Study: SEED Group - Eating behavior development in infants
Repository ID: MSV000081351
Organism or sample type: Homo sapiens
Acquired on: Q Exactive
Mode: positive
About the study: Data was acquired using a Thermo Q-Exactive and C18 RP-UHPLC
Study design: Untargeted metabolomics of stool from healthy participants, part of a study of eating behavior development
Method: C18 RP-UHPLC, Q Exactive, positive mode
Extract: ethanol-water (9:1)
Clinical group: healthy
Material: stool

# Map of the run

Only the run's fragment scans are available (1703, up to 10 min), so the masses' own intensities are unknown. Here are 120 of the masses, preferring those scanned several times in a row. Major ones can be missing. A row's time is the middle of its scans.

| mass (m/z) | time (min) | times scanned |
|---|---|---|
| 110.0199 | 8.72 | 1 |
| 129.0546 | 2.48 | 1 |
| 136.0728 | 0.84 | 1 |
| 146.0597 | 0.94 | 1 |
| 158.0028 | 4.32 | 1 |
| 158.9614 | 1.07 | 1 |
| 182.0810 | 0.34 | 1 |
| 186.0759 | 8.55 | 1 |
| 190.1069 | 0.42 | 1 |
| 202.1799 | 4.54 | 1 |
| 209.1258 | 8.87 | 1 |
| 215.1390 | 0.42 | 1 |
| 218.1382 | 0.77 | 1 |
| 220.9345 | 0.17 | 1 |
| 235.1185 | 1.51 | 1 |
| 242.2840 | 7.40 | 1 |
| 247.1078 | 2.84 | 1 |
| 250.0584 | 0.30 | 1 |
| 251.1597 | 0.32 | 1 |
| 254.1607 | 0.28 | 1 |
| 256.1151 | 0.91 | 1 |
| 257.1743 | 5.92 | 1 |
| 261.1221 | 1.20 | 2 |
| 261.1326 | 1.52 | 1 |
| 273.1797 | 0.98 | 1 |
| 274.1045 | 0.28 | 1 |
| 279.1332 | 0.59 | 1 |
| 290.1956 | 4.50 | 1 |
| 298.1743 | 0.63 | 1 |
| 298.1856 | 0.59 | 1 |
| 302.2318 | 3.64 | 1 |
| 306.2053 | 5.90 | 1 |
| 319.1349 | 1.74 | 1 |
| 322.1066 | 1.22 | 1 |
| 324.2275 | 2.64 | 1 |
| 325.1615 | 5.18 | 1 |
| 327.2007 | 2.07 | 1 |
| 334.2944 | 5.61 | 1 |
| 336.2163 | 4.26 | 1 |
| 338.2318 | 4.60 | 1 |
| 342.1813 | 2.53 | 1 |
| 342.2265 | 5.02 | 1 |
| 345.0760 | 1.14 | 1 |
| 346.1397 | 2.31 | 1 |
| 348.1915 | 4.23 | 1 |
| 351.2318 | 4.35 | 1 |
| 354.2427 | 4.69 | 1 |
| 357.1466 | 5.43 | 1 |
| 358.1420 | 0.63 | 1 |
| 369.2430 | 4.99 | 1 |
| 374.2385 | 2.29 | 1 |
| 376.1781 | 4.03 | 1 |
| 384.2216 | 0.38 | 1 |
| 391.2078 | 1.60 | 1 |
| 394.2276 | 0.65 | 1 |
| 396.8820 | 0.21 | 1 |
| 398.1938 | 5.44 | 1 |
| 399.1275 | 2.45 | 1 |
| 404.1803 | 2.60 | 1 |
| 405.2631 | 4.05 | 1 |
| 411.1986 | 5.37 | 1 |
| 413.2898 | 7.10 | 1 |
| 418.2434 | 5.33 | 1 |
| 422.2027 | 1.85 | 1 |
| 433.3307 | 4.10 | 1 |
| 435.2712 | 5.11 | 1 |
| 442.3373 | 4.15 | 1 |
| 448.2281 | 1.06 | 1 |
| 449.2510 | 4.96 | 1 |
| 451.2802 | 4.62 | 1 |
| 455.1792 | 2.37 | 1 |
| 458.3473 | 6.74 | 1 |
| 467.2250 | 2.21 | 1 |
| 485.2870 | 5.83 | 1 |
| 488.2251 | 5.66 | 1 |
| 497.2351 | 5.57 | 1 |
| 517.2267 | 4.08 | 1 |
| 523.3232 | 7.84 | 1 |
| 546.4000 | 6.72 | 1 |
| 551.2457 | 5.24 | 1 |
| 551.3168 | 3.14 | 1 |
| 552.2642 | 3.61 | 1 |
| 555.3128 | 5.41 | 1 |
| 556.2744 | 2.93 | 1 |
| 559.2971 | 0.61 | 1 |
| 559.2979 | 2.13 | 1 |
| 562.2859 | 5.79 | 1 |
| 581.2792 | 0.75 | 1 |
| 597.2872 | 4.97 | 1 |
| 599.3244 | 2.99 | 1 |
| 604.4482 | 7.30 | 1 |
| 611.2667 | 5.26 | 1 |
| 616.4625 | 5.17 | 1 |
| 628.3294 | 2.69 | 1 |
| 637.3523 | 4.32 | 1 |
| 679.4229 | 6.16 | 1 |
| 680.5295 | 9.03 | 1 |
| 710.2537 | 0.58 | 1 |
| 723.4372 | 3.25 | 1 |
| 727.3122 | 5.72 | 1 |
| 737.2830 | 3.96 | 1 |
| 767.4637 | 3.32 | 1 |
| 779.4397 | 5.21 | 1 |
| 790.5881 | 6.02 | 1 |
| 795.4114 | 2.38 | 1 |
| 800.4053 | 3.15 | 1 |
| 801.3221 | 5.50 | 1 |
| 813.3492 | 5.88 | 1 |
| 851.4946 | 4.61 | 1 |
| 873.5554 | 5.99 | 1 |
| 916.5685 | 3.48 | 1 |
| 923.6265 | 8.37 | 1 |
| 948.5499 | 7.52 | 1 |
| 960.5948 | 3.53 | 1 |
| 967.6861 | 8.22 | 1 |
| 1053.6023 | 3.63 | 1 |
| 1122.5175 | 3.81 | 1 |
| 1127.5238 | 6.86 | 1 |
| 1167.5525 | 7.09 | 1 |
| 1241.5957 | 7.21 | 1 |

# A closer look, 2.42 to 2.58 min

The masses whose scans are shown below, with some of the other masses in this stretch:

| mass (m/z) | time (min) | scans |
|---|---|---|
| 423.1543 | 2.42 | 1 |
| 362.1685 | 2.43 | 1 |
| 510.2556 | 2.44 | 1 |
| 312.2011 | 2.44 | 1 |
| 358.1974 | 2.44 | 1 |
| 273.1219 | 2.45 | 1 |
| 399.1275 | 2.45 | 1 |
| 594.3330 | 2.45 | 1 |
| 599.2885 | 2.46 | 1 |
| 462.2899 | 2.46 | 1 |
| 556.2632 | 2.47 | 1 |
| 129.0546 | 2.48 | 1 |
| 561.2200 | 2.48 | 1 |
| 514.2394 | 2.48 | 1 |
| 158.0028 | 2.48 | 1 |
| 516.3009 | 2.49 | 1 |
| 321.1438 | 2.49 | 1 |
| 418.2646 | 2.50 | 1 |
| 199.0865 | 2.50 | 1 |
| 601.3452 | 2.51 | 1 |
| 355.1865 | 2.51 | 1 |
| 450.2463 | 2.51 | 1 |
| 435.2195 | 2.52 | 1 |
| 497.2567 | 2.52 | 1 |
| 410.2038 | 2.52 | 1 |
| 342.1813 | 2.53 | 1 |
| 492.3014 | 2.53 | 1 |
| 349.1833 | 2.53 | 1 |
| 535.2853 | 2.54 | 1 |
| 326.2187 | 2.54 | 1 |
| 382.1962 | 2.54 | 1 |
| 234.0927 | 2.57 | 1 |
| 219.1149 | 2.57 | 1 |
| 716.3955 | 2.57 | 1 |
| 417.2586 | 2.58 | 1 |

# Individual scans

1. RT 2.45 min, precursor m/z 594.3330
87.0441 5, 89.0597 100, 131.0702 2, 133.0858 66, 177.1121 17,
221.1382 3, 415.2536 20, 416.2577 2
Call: Ion C24H52NO15+, likely [M+NH4]+ of C24H48O15; structure open. Confidence 0.99. Class: Organooxygen compounds.
Structure candidates for C24H48O15 [M+NH4]+, most likely first: OCCOCCOCCOCCOCCOCCOCCOCCOCCOC1OC(CO)C(O)C(O)C1O (in silico): 21% | none of these: 79%
Peak formulas, by exact mass: 87.0441 = C4H7O2+ | 89.0597 = C4H9O2+ | 177.1121 = C8H17O4+ | 415.2536 = C18H39O10+

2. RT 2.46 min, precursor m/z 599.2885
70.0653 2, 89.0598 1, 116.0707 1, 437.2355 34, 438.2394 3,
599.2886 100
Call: Elutes with scan 1, and together they fit one molecule, C24H48O15, as [M+NH4]+ there and [M+Na]+ here. So this ion is probably C24H48NaO15+.
Peak formulas, by exact mass: 437.2355 = C18H38NaO10+ | 599.2886 = C24H48NaO15+ (precursor)

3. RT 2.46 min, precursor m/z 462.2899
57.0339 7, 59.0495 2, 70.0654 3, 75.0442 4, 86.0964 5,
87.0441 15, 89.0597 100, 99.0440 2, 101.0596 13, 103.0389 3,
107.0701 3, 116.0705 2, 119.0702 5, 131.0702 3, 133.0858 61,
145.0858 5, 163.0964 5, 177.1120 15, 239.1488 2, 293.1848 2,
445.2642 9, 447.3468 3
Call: Composition C19H44NO11+; not identified further. Confidence 0.98.
Peak formulas, by exact mass: 57.0339 = C3H5O+ | 87.0441 = C4H7O2+ | 89.0597 = C4H9O2+ | 101.0596 = C5H9O2+ | 119.0702 = C5H11O3+ | 145.0858 = C7H13O3+ | 163.0964 = C7H15O4+ | 177.1120 = C8H17O4+ | 445.2642 = C19H41O11+

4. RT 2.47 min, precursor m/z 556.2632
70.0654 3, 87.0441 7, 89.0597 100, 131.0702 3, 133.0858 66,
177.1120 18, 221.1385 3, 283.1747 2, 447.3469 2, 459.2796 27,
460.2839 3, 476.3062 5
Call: Tentatively O=S(=O)(O)OCCOCCOCCOCCOCCOCCOCCOCCOCCOCCO (C20H42O14S, [M+NH4]+). Confidence 0.65.
Structure candidates for C20H42O14S [M+NH4]+, most likely first: O=S(=O)(O)OCCOCCOCCOCCOCCOCCOCCOCCOCCOCCO: 65% | none of these: 35%
Peak formulas, by exact mass: 87.0441 = C4H7O2+ | 89.0597 = C4H9O2+ | 177.1120 = C8H17O4+ | 459.2796 = C20H43O11+

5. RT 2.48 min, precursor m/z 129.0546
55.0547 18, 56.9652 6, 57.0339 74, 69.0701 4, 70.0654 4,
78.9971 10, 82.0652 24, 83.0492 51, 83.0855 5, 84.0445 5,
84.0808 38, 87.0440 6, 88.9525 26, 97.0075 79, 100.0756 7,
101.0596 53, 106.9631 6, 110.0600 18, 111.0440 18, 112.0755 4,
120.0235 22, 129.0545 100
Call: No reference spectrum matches. Formula: undetermined. Mass differences fit H2O to 111.0440, CO to 101.0596, CH2O2 to 83.0492, C2H2O3 to 55.0547. Fragments with one fitting formula: 111.0440 C6H7O2+, 101.0596 C5H9O2+, 87.0440 C4H7O2+, 84.0445 C4H6NO+, 83.0492 C5H7O+, 69.0701 C5H9+, 57.0339 C3H5O+, 55.0547 C4H7+.

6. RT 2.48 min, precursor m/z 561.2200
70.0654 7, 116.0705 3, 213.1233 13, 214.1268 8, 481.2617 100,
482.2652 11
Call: Elutes with scan 4, and together they fit one molecule, C20H42O14S, as [M+NH4]+ there and [M+Na]+ here. Tentatively O=S(=O)(O)OCCOCCOCCOCCOCCOCCOCCOCCOCCOCCO (C20H42O14S, [M+Na]+). This ion alone may not settle the call. Confidence 0.55.
Peak formulas, by exact mass: 481.2617 = C20H42NaO11+

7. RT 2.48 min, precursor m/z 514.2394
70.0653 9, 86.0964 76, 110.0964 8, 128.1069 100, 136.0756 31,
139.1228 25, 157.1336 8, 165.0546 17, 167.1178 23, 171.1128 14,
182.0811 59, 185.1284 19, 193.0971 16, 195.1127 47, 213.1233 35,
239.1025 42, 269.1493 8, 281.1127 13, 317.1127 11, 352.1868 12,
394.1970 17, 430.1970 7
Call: Ion C23H36N3O10+, likely [M+H]+ of C23H35N3O10; structure open. Confidence 0.81.
Peak formulas, by exact mass: 70.0653 = C4H8N+ | 86.0964 = C5H12N+ | 110.0964 = C7H12N+ | 128.1069 = C7H14NO+ | 136.0756 = C8H10NO+ | 139.1228 = C8H15N2+ | 157.1336 = C8H17N2O+ | 165.0546 = C9H9O3+ | 167.1178 = C9H15N2O+ | 171.1128 = C8H15N2O2+ | 182.0811 = C9H12NO3+ | 185.1284 = C9H17N2O2+ | 193.0971 = C10H13N2O2+ | 195.1127 = C10H15N2O2+ | 213.1233 = C10H17N2O3+ | 239.1025 = C11H15N2O4+ | 269.1493 = C13H21N2O4+ | 281.1127 = C13H17N2O5+ | 352.1868 = C17H26N3O5+ | 394.1970 = C19H28N3O6+ | 430.1970 = C22H28N3O6+

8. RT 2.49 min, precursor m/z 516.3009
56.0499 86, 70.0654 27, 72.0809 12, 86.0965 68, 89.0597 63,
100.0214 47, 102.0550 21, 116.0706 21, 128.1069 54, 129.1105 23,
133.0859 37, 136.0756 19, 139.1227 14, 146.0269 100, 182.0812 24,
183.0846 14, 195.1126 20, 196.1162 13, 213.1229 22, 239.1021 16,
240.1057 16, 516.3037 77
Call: Ion C23H42N5O8+, likely [M+H]+ of C23H41N5O8; structure open. A better scan would help confirm this. Confidence 0.81.
Peak formulas, by exact mass: 56.0499 = C3H6N+ | 70.0654 = C4H8N+ | 72.0809 = C4H10N+ | 86.0965 = C5H12N+ | 89.0597 = C4H9O2+ | 102.0550 = C4H8NO2+ | 116.0706 = C5H10NO2+ | 128.1069 = C7H14NO+ | 136.0756 = C8H10NO+ | 139.1227 = C8H15N2+ | 182.0812 = C9H12NO3+ | 195.1126 = C10H15N2O2+ | 213.1229 = C10H17N2O3+ | 239.1021 = C11H15N2O4+ | 516.3037 = C23H42N5O8+ (precursor)

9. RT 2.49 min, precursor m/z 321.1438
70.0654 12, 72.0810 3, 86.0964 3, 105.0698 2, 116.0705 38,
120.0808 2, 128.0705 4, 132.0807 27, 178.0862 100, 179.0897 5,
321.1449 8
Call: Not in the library, but it fragments like tyrosyl-proline (NC(Cc1ccc(O)cc1)C(=O)N1CCCC1C(=O)O) offset by +42.0106 = +C2H2O. (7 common, 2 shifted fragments) Likely C16H20N2O5, observed as [M+H]+. The link is tentative.
Peak formulas, by exact mass: 70.0654 = C4H8N+ | 72.0810 = C4H10N+ | 86.0964 = C5H12N+ | 116.0705 = C5H10NO2+ | 120.0808 = C8H10N+ | 132.0807 = C9H10N+ | 178.0862 = C10H12NO2+ | 321.1449 = C16H21N2O5+ (precursor)

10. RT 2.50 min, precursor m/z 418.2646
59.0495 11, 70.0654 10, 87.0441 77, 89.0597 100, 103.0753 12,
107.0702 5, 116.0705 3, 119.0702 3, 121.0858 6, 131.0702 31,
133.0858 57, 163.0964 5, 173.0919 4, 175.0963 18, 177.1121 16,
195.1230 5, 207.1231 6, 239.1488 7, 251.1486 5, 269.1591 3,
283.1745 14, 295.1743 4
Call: Ion C17H40NO10+, likely [M+NH4]+ of C17H36O10; structure open. Confidence 0.92.
Peak formulas, by exact mass: 59.0495 = C3H7O+ | 87.0441 = C4H7O2+ | 89.0597 = C4H9O2+ | 103.0753 = C5H11O2+ | 107.0702 = C4H11O3+ | 121.0858 = C5H13O3+ | 131.0702 = C6H11O3+ | 163.0964 = C7H15O4+ | 175.0963 = C8H15O4+ | 177.1121 = C8H17O4+ | 195.1230 = C8H19O5+ | 207.1231 = C9H19O5+ | 239.1488 = C10H23O6+ | 283.1745 = C12H27O7+

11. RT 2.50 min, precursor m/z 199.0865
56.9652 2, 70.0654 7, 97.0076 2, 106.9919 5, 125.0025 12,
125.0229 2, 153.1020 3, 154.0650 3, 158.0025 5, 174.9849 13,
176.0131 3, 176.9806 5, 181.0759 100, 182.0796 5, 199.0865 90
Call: Ion formula probably C12H11N2O+. The call may need more than this one scan. Confidence 0.84.
Peak formulas, by exact mass: 181.0759 = C12H9N2+ | 199.0865 = C12H11N2O+ (precursor)

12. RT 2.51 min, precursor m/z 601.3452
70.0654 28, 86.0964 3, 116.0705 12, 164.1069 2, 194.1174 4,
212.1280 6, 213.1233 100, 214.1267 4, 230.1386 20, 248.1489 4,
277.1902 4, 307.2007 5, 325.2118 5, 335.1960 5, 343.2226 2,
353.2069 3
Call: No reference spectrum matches. Formula: undetermined. Fragments with one fitting formula: 116.0705 C5H10NO2+, 70.0654 C4H8N+. Often a marker: 70.0654 (proline immonium); isomers are possible.

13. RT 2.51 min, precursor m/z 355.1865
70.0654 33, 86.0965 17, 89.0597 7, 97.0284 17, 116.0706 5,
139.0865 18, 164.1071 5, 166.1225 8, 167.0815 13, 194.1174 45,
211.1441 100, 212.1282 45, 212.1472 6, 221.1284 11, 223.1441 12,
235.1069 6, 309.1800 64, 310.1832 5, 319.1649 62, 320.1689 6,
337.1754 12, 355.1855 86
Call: Ion C17H27N2O6+, likely [M+H]+ of C17H26N2O6; structure open. Confidence 0.83.
Structure candidates for C17H26N2O6 [M+H]+, most likely first: CC(C)CC1C(=O)N2CCCC2C2(O)OC(C(=O)O)(C(C)C)C(=O)N12: 27% | none of these: 73%
Peak formulas, by exact mass: 70.0654 = C4H8N+ | 86.0965 = C5H12N+ | 89.0597 = C4H9O2+ | 97.0284 = C5H5O2+ | 116.0706 = C5H10NO2+ | 139.0865 = C7H11N2O+ | 164.1071 = C10H14NO+ | 166.1225 = C10H16NO+ | 167.0815 = C8H11N2O2+ | 194.1174 = C11H16NO2+ | 211.1441 = C11H19N2O2+ | 212.1282 = C11H18NO3+ | 221.1284 = C12H17N2O2+ | 223.1441 = C12H19N2O2+ | 235.1069 = C12H15N2O3+ | 309.1800 = C16H25N2O4+ | 319.1649 = C17H23N2O4+ | 337.1754 = C17H25N2O5+ | 355.1855 = C17H27N2O6+ (precursor)

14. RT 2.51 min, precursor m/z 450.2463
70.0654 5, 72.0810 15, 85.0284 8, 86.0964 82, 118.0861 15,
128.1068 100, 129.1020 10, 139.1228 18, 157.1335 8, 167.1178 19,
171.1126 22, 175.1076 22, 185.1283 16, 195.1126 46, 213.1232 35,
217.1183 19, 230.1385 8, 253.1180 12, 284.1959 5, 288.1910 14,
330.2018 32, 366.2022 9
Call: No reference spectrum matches. Formula: undetermined. Fragments with one fitting formula: 171.1126 C8H15N2O2+, 167.1178 C9H15N2O+, 157.1335 C8H17N2O+, 139.1228 C8H15N2+, 129.1020 C6H13N2O+, 128.1068 C7H14NO+, 118.0861 C5H12NO2+, 86.0964 C5H12N+, 85.0284 C4H5O2+, 72.0810 C4H10N+, 70.0654 C4H8N+. Often a marker: 86.0964 (leucine or isoleucine immonium); isomers are possible.

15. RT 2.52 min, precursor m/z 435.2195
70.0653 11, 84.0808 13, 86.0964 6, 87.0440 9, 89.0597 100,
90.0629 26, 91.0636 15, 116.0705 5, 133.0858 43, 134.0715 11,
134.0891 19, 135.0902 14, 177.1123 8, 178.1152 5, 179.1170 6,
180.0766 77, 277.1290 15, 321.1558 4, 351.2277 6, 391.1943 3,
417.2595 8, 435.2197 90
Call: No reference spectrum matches. Ranked ion formulas (unconfirmed): C16H31N6O8+, score 0.09. Fragments with one fitting formula: 134.0715 C7H8N3+, 116.0705 C5H10NO2+, 89.0597 C4H9O2+, 87.0440 C4H7O2+, 86.0964 C5H12N+, 84.0808 C5H10N+, 70.0653 C4H8N+. Often a marker: 89.0597 (polyethylene glycol unit); isomers are possible.

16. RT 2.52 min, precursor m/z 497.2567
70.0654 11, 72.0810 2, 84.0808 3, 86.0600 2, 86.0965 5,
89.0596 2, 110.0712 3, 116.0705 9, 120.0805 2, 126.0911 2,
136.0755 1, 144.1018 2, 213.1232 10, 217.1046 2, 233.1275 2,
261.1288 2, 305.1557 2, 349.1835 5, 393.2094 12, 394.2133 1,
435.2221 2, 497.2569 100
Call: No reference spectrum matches. Ranked ion formulas (unconfirmed): C27H37N4O3S+, score 0.10. Fragments with one fitting formula: 144.1018 C7H14NO2+, 136.0755 C8H10NO+, 126.0911 C7H12NO+, 120.0805 C8H10N+, 116.0705 C5H10NO2+, 110.0712 C5H8N3+, 89.0596 C4H9O2+, 86.0965 C5H12N+, 86.0600 C4H8NO+, 84.0808 C5H10N+, 72.0810 C4H10N+, 70.0654 C4H8N+. Often a marker: 110.0712 (histidine immonium), 89.0596 (polyethylene glycol unit), 86.0965 (leucine or isoleucine immonium); isomers are possible.

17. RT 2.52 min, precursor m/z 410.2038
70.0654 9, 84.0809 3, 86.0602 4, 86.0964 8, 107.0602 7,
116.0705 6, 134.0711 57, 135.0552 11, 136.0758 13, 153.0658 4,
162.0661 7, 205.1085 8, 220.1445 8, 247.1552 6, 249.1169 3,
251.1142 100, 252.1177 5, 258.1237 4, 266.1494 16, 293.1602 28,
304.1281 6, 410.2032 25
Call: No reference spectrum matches. Ranked ion formulas (unconfirmed): C18H28N5O6+, score 0.35. Fragments with one fitting formula: 136.0758 C8H10NO+, 134.0711 C7H8N3+, 116.0705 C5H10NO2+, 107.0602 C6H7N2+, 86.0964 C5H12N+, 70.0654 C4H8N+.

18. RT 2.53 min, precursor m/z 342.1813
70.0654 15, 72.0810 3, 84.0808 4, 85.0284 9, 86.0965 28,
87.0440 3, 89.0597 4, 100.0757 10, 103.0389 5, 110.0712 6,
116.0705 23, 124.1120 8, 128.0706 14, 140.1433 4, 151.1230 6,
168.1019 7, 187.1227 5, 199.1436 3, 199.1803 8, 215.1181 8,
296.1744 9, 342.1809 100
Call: Level 4: C19H23N3O3 | [M+H]+.
Peak formulas, by exact mass: 70.0654 = C4H8N+ | 72.0810 = C4H10N+ | 84.0808 = C5H10N+ | 85.0284 = C4H5O2+ | 86.0965 = C5H12N+ | 87.0440 = C4H7O2+ | 100.0757 = C5H10NO+ | 103.0389 = C4H7O3+ | 110.0712 = C5H8N3+ | 116.0705 = C5H10NO2+ | 124.1120 = C8H14N+ | 128.0706 = C6H10NO2+ | 140.1433 = C9H18N+ | 151.1230 = C9H15N2+ | 168.1019 = C9H14NO2+ | 187.1227 = C12H15N2+ | 199.1436 = C10H19N2O2+ | 215.1181 = C13H15N2O+ | 296.1744 = C18H22N3O+ | 342.1809 = C19H24N3O3+ (precursor)

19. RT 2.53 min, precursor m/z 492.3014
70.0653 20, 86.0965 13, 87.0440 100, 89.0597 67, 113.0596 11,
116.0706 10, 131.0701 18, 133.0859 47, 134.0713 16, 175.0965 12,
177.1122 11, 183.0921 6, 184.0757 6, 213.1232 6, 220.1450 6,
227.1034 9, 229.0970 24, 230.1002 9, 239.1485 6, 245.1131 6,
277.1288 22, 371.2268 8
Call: Ion formula probably C20H46NO12+. Confidence 0.68. Class: Organooxygen compounds.
Structure candidates for C20H42O12 [M+NH4]+, most likely first: OCCOCCOCCOCCOCCOOCCOCCOCCOCCOCCO: 34% | none of these: 66%
Peak formulas, by exact mass: 87.0440 = C4H7O2+ | 89.0597 = C4H9O2+ | 113.0596 = C6H9O2+ | 131.0701 = C6H11O3+ | 175.0965 = C8H15O4+ | 177.1122 = C8H17O4+ | 184.0757 = C12H10NO+ | 239.1485 = C10H23O6+ | 371.2268 = C16H35O9+

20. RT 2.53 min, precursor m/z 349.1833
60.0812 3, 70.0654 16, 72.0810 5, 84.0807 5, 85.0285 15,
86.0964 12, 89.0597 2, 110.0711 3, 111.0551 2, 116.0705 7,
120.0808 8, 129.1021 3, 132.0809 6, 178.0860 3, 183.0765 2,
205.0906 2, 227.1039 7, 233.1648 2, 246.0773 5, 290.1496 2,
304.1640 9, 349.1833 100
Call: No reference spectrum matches. Formula: undetermined. Fragments with one fitting formula: 132.0809 C9H10N+, 129.1021 C6H13N2O+, 120.0808 C8H10N+, 116.0705 C5H10NO2+, 111.0551 C5H7N2O+, 110.0711 C5H8N3+, 89.0597 C4H9O2+, 86.0964 C5H12N+, 85.0285 C4H5O2+, 84.0807 C5H10N+, 72.0810 C4H10N+, 70.0654 C4H8N+, 60.0812 C3H10N+. Often a marker: 120.0808 (phenylalanine immonium), 110.0711 (histidine immonium), 86.0964 (leucine or isoleucine immonium); isomers are possible.

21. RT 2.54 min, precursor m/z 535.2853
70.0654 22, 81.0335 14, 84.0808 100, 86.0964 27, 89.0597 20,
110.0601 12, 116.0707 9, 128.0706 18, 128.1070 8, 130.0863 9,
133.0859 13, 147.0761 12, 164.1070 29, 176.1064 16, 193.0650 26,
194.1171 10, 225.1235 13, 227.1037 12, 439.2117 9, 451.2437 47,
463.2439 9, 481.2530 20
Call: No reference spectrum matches. Ranked ion formulas (unconfirmed): C24H43N2O11+, score 0.82. The first would be C24H42N2O11 as [M+H]+. Assuming C24H43N2O11+: fragment formulas: 481.2530 C24H37N2O8+, 463.2439 C24H35N2O7+, 451.2437 C23H35N2O7+, 225.1235 C11H17N2O3+, 194.1171 C11H16NO2+, 193.0650 C14H9O+, 176.1064 C11H14NO+, 164.1070 C10H14NO+, 147.0761 C5H11N2O3+, 130.0863 C6H12NO2+, 128.1070 C7H14NO+, 128.0706 C6H10NO2+, 116.0707 C5H10NO2+, 110.0601 C6H8NO+, 89.0597 C4H9O2+, 86.0964 C5H12N+, 84.0808 C5H10N+, 81.0335 C5H5O+, 70.0654 C4H8N+. Mass differences fit 3 H2O to 481.2530.

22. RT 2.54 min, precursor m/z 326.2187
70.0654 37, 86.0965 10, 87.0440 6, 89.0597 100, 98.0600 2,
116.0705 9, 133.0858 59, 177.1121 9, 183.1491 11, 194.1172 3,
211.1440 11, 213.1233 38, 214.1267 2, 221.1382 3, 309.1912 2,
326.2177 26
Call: Ion formula probably C14H32NO7+. A better scan would help confirm this. Confidence 0.66.
Peak formulas, by exact mass: 87.0440 = C4H7O2+ | 89.0597 = C4H9O2+ | 177.1121 = C8H17O4+ | 326.2177 = C14H32NO7+ (precursor)

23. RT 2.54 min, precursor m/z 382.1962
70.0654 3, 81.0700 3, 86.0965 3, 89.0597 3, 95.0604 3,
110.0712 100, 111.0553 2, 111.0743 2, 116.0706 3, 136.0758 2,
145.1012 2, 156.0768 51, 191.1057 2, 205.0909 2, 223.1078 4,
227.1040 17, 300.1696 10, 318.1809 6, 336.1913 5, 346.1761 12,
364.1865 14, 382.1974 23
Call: Ion C18H28N3O6+, likely [M+H]+ of C18H27N3O6; structure open. Confidence 0.90.
Peak formulas, by exact mass: 110.0712 = C5H8N3+ | 156.0768 = C6H10N3O2+ | 223.1078 = C11H15N2O3+ | 300.1696 = C17H22N3O2+ | 318.1809 = C17H24N3O3+ | 336.1913 = C17H26N3O4+ | 346.1761 = C18H24N3O4+ | 364.1865 = C18H26N3O5+ | 382.1974 = C18H28N3O6+ (precursor)

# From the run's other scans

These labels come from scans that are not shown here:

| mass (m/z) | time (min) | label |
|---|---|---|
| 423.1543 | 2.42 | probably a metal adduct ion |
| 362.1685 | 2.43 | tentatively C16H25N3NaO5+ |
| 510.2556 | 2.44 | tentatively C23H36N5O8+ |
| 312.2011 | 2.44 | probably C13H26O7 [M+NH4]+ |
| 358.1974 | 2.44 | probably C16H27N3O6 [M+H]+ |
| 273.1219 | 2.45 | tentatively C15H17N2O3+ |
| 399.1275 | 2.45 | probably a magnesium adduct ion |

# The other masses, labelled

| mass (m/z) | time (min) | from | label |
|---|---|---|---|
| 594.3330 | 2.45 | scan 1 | probably C24H48O15 [M+NH4]+ |
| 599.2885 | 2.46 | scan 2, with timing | probably [M+Na]+ of the molecule that gives 594.3330 (C24H48O15) |
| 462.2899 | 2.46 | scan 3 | C19H44NO11+ |
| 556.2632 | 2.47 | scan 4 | tentatively O=S(=O)(O)OCCOCCOCCOCCOCCOCCOCCOCCOCCOCCO, C20H42O14S [M+NH4]+, usually a lab contaminant |
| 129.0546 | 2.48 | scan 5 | unknown |
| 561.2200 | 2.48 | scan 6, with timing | probably [M+Na]+ of the molecule that gives 556.2632 (tentatively O=S(=O)(O)OCCOCCOCCOCCOCCOCCOCCOCCOCCOCCO), usually a lab contaminant |
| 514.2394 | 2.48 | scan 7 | probably C23H35N3O10 [M+H]+ |
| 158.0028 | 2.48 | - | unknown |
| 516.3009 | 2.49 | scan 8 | probably C23H41N5O8 [M+H]+ |
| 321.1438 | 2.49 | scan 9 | probably C16H20N2O5 [M+H]+ |
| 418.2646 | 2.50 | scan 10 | probably C17H36O10 [M+NH4]+ |
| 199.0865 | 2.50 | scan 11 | tentatively C12H11N2O+ |
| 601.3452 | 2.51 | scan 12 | unknown |
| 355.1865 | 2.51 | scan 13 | probably C17H26N2O6 [M+H]+ |
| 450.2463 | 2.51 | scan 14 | unknown |
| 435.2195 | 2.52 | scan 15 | unknown |
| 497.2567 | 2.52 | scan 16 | unknown |
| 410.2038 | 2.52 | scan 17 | unknown |
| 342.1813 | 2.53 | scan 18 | probably C19H23N3O3 [M+H]+ |
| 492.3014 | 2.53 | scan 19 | tentatively C20H46NO12+ |
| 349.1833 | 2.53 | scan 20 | unknown |
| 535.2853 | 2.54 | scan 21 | unknown |
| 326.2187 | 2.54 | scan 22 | tentatively C14H32NO7+ |
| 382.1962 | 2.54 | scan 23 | probably C18H27N3O6 [M+H]+ |
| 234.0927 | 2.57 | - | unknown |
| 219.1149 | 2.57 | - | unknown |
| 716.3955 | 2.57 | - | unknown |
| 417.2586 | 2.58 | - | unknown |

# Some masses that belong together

- At 2.45 min, 2 masses probably come from one molecule, C24H48O15: 594.3330 [M+NH4]+ and 599.2885 [M+Na]+.
- At 2.47 min, 2 masses probably come from one molecule, tentatively O=S(=O)(O)OCCOCCOCCOCCOCCOCCOCCOCCOCCOCCO (C20H42O14S), usually a lab contaminant: 556.2632 [M+NH4]+ and 561.2200 [M+Na]+.